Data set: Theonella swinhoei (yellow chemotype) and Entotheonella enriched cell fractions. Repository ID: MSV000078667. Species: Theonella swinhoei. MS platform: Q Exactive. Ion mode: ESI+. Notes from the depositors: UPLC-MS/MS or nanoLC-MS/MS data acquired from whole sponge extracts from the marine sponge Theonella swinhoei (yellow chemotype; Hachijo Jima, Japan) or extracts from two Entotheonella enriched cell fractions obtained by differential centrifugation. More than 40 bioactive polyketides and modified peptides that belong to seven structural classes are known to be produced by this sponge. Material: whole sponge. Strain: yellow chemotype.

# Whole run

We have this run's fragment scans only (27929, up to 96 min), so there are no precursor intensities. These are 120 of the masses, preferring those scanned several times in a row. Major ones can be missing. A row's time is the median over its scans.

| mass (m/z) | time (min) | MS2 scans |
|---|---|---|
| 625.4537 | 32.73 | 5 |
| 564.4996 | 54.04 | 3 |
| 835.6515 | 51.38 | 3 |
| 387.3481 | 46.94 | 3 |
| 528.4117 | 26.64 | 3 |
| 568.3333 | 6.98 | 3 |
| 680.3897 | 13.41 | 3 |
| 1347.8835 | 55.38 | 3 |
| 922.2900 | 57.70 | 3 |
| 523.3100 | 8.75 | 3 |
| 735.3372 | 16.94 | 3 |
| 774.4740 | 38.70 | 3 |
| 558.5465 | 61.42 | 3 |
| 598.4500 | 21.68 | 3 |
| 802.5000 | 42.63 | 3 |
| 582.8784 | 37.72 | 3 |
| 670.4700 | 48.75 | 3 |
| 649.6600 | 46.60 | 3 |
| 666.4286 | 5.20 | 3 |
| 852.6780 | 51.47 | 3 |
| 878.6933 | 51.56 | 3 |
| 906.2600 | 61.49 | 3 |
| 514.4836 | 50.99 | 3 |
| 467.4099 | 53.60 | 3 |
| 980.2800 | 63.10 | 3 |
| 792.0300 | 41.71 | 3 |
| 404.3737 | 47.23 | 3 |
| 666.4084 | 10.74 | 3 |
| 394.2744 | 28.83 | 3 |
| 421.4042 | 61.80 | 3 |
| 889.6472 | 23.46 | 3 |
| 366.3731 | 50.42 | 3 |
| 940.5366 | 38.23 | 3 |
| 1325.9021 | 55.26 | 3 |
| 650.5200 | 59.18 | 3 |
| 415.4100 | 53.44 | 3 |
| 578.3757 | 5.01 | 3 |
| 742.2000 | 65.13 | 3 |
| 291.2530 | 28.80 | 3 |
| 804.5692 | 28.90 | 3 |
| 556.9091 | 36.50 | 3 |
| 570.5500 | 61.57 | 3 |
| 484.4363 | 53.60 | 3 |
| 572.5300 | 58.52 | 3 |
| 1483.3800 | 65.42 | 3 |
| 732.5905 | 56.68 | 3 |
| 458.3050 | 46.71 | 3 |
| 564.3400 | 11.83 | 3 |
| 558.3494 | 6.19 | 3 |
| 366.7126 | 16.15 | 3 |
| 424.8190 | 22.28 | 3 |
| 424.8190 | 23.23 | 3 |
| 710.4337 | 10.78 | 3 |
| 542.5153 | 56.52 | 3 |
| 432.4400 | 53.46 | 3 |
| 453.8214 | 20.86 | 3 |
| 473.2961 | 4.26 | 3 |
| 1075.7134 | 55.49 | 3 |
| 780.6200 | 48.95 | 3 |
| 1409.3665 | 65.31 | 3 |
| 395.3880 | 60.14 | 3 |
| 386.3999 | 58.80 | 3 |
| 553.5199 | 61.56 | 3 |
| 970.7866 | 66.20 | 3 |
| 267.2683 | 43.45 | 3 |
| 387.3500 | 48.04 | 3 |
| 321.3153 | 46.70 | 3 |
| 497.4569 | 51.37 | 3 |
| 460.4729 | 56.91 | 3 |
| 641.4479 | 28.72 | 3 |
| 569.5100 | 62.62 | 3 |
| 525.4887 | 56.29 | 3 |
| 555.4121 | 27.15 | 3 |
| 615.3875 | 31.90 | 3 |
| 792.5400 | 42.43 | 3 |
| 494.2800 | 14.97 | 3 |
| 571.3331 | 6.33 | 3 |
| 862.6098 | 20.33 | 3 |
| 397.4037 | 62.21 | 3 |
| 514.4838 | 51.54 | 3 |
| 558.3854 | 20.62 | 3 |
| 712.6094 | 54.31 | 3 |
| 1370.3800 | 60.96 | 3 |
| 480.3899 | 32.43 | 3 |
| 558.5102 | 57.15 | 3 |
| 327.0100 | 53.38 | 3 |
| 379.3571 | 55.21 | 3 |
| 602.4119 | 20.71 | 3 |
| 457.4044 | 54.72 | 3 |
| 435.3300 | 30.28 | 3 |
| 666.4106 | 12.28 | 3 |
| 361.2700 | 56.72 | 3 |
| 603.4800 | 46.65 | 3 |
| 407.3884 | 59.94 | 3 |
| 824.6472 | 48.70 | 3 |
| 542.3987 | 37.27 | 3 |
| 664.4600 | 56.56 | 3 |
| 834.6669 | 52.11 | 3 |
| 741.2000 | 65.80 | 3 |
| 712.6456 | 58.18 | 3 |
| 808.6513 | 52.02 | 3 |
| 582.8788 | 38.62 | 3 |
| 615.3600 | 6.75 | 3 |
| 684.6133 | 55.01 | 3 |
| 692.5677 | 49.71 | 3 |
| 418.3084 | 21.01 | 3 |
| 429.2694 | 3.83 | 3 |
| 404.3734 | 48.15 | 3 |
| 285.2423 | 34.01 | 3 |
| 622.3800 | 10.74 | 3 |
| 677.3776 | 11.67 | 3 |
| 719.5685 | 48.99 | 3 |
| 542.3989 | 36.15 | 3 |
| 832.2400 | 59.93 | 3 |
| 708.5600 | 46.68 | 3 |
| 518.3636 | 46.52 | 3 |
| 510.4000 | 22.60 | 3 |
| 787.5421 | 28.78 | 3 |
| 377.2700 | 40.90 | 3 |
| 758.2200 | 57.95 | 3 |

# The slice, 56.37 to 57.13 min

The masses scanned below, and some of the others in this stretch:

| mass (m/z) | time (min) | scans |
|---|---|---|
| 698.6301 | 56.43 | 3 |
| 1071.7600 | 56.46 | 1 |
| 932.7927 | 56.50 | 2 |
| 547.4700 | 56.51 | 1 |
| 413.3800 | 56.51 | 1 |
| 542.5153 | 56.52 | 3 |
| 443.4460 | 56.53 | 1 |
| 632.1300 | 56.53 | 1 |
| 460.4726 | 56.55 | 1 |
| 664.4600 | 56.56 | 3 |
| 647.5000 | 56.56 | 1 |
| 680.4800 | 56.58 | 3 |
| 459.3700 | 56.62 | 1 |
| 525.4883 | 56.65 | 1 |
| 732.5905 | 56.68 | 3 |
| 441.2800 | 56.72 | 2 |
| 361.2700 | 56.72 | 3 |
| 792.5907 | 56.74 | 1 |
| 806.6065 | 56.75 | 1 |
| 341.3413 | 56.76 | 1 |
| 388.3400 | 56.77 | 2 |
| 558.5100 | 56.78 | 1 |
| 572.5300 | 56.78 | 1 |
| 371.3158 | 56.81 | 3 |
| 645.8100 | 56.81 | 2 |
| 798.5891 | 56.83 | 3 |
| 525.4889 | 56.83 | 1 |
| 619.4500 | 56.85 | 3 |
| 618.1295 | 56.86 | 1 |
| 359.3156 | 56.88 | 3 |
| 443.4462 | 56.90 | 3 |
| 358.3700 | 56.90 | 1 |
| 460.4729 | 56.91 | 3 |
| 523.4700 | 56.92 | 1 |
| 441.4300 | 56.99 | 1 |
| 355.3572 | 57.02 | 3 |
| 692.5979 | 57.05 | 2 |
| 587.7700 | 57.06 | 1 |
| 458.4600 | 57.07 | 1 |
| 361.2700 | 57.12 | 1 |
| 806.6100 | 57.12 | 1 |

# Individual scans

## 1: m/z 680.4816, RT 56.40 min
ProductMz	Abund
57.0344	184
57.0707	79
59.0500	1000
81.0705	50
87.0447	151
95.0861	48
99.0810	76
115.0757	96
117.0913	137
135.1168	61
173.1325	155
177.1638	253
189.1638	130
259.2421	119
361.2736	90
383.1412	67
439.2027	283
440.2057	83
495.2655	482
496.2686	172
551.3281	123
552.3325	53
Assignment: By mass alone: 117.0913 C6H13O2+, 115.0757 C6H11O2+, 99.0810 C6H11O+, 87.0447 C4H7O2+, 81.0705 C6H9+, 59.0500 C3H7O+.

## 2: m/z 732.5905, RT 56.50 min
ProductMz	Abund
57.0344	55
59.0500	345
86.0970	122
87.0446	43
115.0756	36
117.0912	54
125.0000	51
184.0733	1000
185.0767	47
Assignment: ether phosphatidylcholine; PC O-33:1; C41H82NO7P; [M+H]+.
Assigned peaks:
184.0733 C5H15NO4P+
125.0000 C2H6O4P+
117.0912 C6H13O2+
87.0446 C4H7O2+
86.0970 C5H12N+
59.0500 C3H7O+
57.0344 C3H5O+

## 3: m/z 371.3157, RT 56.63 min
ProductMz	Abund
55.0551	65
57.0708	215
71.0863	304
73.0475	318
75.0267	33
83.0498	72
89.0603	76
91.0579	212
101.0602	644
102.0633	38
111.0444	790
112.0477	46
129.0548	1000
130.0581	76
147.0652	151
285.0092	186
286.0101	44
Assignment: By mass alone: 129.0548 C6H9O3+, 111.0444 C6H7O2+, 101.0602 C5H9O2+, 89.0603 C4H9O2+, 83.0498 C5H7O+, 71.0863 C5H11+. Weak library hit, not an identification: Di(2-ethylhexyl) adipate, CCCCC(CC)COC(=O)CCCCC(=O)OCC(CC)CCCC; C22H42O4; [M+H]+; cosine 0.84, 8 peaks.

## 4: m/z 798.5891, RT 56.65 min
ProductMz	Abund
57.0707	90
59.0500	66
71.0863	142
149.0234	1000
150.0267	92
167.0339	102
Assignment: By mass alone: 71.0863 C5H11+, 59.0500 C3H7O+.

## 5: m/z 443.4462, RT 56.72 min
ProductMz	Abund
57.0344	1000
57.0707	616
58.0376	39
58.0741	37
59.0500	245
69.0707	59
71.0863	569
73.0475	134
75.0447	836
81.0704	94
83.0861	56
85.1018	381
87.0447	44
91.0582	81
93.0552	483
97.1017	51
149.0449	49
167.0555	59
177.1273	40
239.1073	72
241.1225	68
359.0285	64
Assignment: By mass alone: 97.1017 C7H13+, 93.0552 C3H9O3+, 85.1018 C6H13+, 83.0861 C6H11+, 81.0704 C6H9+, 75.0447 C3H7O2+, 71.0863 C5H11+, 69.0707 C5H9+, 59.0500 C3H7O+.

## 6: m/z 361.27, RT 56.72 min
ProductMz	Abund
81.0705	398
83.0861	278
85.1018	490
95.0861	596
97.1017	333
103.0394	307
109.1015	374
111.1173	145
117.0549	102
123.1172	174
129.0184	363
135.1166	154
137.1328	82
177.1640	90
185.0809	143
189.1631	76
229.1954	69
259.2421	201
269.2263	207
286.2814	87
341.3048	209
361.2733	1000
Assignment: By mass alone: 137.1328 C10H17+, 123.1172 C9H15+, 117.0549 C5H9O3+, 111.1173 C8H15+, 109.1015 C8H13+, 103.0394 C4H7O3+, 97.1017 C7H13+, 95.0861 C7H11+, 85.1018 C6H13+, 83.0861 C6H11+, 81.0705 C6H9+.

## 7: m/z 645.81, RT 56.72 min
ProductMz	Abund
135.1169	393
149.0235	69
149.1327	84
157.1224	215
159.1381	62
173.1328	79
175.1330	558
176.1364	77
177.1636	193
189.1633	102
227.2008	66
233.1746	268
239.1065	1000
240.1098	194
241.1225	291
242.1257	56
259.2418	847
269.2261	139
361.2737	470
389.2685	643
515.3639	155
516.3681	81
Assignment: By mass alone: 173.1328 C13H17+, 149.1327 C11H17+.

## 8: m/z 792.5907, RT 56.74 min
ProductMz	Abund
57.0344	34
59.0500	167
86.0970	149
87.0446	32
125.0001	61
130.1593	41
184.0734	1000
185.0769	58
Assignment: [M+H]+ of PC O-38:6, C46H82NO7P (rule-based lipid annotation).
Assigned peaks:
184.0734 C5H15NO4P+
130.1593 C8H20N+
125.0001 C2H6O4P+
86.0970 C5H12N+
59.0500 C3H7O+

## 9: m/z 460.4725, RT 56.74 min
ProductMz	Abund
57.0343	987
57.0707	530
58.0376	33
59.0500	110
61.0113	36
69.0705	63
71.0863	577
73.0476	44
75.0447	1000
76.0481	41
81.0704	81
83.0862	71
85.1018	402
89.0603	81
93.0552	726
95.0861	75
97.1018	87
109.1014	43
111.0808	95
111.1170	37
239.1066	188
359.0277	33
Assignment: By mass alone: 111.0808 C7H11O+, 97.1018 C7H13+, 95.0861 C7H11+, 93.0552 C3H9O3+, 89.0603 C4H9O2+, 85.1018 C6H13+, 83.0862 C6H11+, 81.0704 C6H9+, 75.0447 C3H7O2+, 71.0863 C5H11+, 69.0705 C5H9+, 59.0500 C3H7O+.

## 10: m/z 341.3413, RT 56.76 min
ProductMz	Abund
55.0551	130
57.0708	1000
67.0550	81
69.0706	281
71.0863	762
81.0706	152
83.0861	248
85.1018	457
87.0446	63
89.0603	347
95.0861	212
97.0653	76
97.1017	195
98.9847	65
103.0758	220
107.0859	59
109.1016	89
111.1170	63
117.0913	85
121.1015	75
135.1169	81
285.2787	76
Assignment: By mass alone: 121.1015 C9H13+, 117.0913 C6H13O2+, 111.1170 C8H15+, 109.1016 C8H13+, 107.0859 C8H11+, 103.0758 C5H11O2+, 97.1017 C7H13+, 97.0653 C6H9O+, 95.0861 C7H11+, 89.0603 C4H9O2+, 87.0446 C4H7O2+, 85.1018 C6H13+, 83.0861 C6H11+, 81.0706 C6H9+, 71.0863 C5H11+, 69.0706 C5H9+, 67.0550 C5H7+. Often a marker: 89.0603 (polyethylene glycol unit); isomers are possible.

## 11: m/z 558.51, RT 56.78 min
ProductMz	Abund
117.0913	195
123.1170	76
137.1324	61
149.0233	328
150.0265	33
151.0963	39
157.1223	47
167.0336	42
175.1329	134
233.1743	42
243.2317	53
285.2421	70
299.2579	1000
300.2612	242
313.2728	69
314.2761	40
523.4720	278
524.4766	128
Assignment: Level 3: DG 15:0_15:0 | C33H64O5 | [M+NH4]+. The spectrum gives chain length, not branching or attachment site.
Assigned peaks:
157.1223 C9H17O2+
137.1324 C10H17+
123.1170 C9H15+
117.0913 C6H13O2+

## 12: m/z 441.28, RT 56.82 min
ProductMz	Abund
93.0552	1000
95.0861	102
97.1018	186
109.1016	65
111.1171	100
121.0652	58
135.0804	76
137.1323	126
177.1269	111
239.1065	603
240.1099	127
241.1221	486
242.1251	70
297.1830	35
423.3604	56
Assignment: By mass alone: 121.0652 C8H9O+, 111.1171 C8H15+, 109.1016 C8H13+, 97.1018 C7H13+, 95.0861 C7H11+, 93.0552 C3H9O3+.

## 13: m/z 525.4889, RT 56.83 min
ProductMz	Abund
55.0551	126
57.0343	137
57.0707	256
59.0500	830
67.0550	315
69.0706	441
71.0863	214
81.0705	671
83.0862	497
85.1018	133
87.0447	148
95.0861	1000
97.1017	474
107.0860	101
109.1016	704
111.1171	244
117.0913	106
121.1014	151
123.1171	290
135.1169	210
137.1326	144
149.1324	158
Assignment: By mass alone: 123.1171 C9H15+, 121.1014 C9H13+, 117.0913 C6H13O2+, 111.1171 C8H15+, 109.1016 C8H13+, 107.0860 C8H11+, 97.1017 C7H13+, 95.0861 C7H11+, 87.0447 C4H7O2+, 85.1018 C6H13+, 83.0862 C6H11+, 81.0705 C6H9+, 71.0863 C5H11+, 69.0706 C5H9+, 67.0550 C5H7+, 59.0500 C3H7O+, 57.0343 C3H5O+.

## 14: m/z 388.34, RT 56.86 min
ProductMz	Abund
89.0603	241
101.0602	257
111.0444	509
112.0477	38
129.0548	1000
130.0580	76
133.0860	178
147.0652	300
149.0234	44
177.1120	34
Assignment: By mass alone: 129.0548 C6H9O3+, 111.0444 C6H7O2+, 101.0602 C5H9O2+, 89.0603 C4H9O2+. Often a marker: 89.0603 (polyethylene glycol unit); isomers are possible.

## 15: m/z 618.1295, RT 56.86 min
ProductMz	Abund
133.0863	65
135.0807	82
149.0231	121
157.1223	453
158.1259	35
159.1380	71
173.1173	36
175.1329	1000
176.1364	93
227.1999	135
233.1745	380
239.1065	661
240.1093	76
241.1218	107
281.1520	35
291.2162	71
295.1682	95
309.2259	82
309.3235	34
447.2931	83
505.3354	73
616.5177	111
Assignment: By mass alone: 135.0807 C9H11O+.

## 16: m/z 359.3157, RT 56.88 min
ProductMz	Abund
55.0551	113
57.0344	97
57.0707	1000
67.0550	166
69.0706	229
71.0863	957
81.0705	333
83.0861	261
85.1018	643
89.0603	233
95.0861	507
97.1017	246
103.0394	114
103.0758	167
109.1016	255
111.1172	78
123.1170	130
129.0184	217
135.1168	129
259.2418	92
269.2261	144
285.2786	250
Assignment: By mass alone: 123.1170 C9H15+, 111.1172 C8H15+, 109.1016 C8H13+, 103.0758 C5H11O2+, 103.0394 C4H7O3+, 97.1017 C7H13+, 95.0861 C7H11+, 89.0603 C4H9O2+, 85.1018 C6H13+, 83.0861 C6H11+, 81.0705 C6H9+, 71.0863 C5H11+, 69.0706 C5H9+, 67.0550 C5H7+. Often a marker: 89.0603 (polyethylene glycol unit); isomers are possible.

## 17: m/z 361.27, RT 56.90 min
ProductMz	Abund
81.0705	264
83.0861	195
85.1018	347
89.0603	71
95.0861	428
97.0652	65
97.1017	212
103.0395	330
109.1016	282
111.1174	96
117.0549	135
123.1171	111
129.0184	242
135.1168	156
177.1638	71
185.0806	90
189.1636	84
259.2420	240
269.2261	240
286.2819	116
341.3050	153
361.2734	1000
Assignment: By mass alone: 123.1171 C9H15+, 117.0549 C5H9O3+, 111.1174 C8H15+, 109.1016 C8H13+, 103.0395 C4H7O3+, 97.1017 C7H13+, 97.0652 C6H9O+, 95.0861 C7H11+, 89.0603 C4H9O2+, 85.1018 C6H13+, 83.0861 C6H11+, 81.0705 C6H9+. Often a marker: 89.0603 (polyethylene glycol unit); isomers are possible.

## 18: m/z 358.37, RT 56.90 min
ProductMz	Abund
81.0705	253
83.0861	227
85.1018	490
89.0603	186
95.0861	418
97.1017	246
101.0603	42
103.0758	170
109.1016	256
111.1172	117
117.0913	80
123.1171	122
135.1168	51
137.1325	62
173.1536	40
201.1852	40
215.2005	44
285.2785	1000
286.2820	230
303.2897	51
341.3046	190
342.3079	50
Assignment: By mass alone: 123.1171 C9H15+, 117.0913 C6H13O2+, 111.1172 C8H15+, 109.1016 C8H13+, 103.0758 C5H11O2+, 97.1017 C7H13+, 95.0861 C7H11+, 89.0603 C4H9O2+, 85.1018 C6H13+, 83.0861 C6H11+, 81.0705 C6H9+. Often a marker: 89.0603 (polyethylene glycol unit); isomers are possible.

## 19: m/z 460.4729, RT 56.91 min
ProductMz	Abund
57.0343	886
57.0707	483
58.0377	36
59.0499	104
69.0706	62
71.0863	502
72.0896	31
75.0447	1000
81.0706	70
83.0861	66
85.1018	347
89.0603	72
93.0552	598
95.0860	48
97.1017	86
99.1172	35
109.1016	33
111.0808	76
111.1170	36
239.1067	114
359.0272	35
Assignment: By mass alone: 111.0808 C7H11O+, 97.1017 C7H13+, 93.0552 C3H9O3+, 89.0603 C4H9O2+, 85.1018 C6H13+, 83.0861 C6H11+, 81.0706 C6H9+, 75.0447 C3H7O2+, 71.0863 C5H11+, 69.0706 C5H9+, 59.0499 C3H7O+.

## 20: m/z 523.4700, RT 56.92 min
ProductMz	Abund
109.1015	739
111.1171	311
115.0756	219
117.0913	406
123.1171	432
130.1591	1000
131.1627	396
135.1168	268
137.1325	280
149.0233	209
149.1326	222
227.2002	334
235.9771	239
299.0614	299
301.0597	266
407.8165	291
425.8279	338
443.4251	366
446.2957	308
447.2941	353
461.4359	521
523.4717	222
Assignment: By mass alone: 130.1591 C8H20N+, 123.1171 C9H15+, 117.0913 C6H13O2+, 115.0756 C6H11O2+, 111.1171 C8H15+, 109.1015 C8H13+.

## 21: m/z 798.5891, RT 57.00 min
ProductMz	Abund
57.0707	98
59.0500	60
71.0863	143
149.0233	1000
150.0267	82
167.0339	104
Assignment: By mass alone: 71.0863 C5H11+, 59.0500 C3H7O+, 57.0707 C4H9+.

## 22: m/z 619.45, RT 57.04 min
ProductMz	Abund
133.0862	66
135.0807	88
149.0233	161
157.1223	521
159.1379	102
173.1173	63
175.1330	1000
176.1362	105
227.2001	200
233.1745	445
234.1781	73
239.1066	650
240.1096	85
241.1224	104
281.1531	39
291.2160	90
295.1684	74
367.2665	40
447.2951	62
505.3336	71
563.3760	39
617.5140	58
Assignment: By mass alone: 135.0807 C9H11O+.

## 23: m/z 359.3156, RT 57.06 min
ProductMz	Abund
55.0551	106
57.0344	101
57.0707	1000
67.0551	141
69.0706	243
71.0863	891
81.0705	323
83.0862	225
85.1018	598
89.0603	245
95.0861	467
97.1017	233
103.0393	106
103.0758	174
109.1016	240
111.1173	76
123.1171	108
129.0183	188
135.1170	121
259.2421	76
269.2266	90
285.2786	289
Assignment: By mass alone: 135.1170 C10H15+, 123.1171 C9H15+, 111.1173 C8H15+, 109.1016 C8H13+, 103.0758 C5H11O2+, 103.0393 C4H7O3+, 97.1017 C7H13+, 95.0861 C7H11+, 89.0603 C4H9O2+, 85.1018 C6H13+, 83.0862 C6H11+, 81.0705 C6H9+, 71.0863 C5H11+, 69.0706 C5H9+, 67.0551 C5H7+. Often a marker: 89.0603 (polyethylene glycol unit); isomers are possible.

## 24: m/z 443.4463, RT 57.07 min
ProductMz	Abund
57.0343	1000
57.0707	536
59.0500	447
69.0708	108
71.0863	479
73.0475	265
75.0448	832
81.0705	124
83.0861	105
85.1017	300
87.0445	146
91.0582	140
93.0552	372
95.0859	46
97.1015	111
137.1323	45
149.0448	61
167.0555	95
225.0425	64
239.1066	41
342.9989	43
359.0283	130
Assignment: By mass alone: 97.1015 C7H13+, 93.0552 C3H9O3+, 87.0445 C4H7O2+, 85.1017 C6H13+, 83.0861 C6H11+, 81.0705 C6H9+, 75.0448 C3H7O2+, 71.0863 C5H11+, 69.0708 C5H9+, 59.0500 C3H7O+, 57.0707 C4H9+.

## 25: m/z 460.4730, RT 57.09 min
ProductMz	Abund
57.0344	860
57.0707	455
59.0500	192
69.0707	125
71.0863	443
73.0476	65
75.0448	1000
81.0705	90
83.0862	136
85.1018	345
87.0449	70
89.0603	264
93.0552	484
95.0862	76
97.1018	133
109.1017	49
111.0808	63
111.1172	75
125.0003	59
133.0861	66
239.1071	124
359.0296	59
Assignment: By mass alone: 111.1172 C8H15+, 111.0808 C7H11O+, 97.1018 C7H13+, 95.0862 C7H11+, 93.0552 C3H9O3+, 89.0603 C4H9O2+, 87.0449 C4H7O2+, 85.1018 C6H13+, 83.0862 C6H11+, 81.0705 C6H9+, 75.0448 C3H7O2+, 71.0863 C5H11+, 69.0707 C5H9+, 59.0500 C3H7O+. Often a marker: 89.0603 (polyethylene glycol unit); isomers are possible.

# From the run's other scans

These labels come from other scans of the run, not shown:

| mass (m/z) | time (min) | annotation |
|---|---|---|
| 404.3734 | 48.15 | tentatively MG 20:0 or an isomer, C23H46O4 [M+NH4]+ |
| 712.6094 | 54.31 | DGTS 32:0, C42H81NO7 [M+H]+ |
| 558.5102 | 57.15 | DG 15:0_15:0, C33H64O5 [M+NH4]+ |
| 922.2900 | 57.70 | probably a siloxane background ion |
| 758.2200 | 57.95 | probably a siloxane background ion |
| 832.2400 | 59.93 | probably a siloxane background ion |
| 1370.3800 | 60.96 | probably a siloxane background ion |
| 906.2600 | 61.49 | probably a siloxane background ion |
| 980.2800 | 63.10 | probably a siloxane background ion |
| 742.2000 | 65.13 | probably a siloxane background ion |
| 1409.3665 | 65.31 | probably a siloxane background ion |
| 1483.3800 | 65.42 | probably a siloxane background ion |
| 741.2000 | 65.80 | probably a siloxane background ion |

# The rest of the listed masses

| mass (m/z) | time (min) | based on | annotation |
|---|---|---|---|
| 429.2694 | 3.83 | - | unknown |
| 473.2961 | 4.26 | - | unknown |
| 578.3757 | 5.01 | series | probably an ethoxylated polymer, one of a series with steps of C2H4O |
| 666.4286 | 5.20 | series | probably an ethoxylated polymer, one of a series with steps of C2H4O |
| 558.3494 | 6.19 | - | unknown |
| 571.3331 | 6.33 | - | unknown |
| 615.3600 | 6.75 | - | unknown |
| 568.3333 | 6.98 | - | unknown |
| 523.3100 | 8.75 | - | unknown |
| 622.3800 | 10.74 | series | probably an ethoxylated polymer, one of a series with steps of C2H4O |
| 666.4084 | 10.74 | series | probably an ethoxylated polymer, one of a series with steps of C2H4O |
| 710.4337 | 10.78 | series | probably an ethoxylated polymer, one of a series with steps of C2H4O |
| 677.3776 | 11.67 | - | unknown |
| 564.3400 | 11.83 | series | probably an ethoxylated polymer, one of a series with steps of C2H4O |
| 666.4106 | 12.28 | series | probably an ethoxylated polymer, one of a series with steps of C2H4O |
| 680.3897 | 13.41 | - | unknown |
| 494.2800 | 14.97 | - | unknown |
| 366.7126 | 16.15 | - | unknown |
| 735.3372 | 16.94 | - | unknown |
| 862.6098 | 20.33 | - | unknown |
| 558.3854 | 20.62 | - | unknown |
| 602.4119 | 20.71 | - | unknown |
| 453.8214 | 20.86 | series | probably an ethoxylated polymer, one of a series with steps of C2H4O |
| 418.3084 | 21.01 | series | probably an ethoxylated polymer, one of a series with steps of C2H4O |
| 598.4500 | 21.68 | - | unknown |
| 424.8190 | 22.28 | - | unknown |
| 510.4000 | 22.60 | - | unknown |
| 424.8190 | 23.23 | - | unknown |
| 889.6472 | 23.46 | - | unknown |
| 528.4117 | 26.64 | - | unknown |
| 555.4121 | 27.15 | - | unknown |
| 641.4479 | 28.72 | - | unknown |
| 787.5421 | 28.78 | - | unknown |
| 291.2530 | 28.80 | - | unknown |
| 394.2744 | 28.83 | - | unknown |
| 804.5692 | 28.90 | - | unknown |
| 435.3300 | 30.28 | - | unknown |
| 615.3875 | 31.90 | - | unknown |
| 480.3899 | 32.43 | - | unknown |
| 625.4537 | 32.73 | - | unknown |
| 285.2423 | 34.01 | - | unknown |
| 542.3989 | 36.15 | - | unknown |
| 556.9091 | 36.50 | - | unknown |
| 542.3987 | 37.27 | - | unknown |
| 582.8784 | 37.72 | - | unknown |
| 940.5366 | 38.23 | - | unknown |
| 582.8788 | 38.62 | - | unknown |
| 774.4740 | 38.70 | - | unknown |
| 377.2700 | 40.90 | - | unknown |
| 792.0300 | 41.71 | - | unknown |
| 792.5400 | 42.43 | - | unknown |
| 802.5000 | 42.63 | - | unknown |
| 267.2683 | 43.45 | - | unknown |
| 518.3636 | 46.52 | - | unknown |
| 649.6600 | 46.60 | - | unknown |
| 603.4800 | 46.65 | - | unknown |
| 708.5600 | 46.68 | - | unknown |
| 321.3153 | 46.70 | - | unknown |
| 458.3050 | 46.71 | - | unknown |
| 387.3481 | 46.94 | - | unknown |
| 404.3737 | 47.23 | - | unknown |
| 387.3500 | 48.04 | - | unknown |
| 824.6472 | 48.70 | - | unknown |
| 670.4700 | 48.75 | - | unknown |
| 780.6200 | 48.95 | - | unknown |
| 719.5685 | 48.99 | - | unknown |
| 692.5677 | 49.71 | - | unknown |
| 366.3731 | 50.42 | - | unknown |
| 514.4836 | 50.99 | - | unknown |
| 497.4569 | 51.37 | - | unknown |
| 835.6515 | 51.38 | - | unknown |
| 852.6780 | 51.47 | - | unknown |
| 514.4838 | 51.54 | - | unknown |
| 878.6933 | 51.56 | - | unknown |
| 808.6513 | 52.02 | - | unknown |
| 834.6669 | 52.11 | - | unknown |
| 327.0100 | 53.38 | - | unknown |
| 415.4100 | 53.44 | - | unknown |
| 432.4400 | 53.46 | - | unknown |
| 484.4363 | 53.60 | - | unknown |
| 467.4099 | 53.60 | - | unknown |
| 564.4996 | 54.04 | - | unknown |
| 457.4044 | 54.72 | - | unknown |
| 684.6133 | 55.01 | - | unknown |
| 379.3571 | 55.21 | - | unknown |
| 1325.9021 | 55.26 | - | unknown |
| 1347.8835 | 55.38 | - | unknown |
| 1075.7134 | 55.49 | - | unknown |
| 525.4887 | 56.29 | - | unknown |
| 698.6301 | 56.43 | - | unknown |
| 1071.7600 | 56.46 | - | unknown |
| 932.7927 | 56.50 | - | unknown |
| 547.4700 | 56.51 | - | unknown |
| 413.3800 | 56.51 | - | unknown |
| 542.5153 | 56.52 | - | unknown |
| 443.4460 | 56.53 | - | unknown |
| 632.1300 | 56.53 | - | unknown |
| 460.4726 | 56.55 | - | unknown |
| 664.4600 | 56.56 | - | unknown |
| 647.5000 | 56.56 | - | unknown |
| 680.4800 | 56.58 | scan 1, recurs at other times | unknown (perhaps background, or a peak's tail) |
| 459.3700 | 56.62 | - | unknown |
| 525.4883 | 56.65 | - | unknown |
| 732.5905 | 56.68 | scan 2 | PC O-33:1, C41H82NO7P [M+H]+ |
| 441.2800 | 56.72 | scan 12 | unknown |
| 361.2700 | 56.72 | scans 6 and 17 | unknown |
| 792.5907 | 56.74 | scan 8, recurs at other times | PC O-38:6, C46H82NO7P [M+H]+ (perhaps background, or a peak's tail) |
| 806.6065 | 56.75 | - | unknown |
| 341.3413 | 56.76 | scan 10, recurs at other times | unknown (perhaps background, or a peak's tail) |
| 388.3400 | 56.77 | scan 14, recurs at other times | unknown (perhaps background, or a peak's tail) |
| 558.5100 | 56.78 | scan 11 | DG 15:0_15:0, C33H64O5 [M+NH4]+ |
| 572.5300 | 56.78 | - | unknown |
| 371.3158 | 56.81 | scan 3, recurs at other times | unknown (perhaps background, or a peak's tail) |
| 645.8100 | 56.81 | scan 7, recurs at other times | unknown (perhaps background, or a peak's tail) |
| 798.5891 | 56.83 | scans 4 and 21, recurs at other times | unknown (perhaps background, or a peak's tail) |
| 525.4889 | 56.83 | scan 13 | unknown |
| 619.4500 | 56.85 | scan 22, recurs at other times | unknown (perhaps background, or a peak's tail) |
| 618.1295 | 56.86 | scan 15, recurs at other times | unknown (perhaps background, or a peak's tail) |
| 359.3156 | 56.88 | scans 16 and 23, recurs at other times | unknown (perhaps background, or a peak's tail) |
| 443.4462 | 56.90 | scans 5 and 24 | unknown |
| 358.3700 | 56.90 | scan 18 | unknown |
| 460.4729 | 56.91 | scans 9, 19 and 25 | unknown |
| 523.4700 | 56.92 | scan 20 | unknown |
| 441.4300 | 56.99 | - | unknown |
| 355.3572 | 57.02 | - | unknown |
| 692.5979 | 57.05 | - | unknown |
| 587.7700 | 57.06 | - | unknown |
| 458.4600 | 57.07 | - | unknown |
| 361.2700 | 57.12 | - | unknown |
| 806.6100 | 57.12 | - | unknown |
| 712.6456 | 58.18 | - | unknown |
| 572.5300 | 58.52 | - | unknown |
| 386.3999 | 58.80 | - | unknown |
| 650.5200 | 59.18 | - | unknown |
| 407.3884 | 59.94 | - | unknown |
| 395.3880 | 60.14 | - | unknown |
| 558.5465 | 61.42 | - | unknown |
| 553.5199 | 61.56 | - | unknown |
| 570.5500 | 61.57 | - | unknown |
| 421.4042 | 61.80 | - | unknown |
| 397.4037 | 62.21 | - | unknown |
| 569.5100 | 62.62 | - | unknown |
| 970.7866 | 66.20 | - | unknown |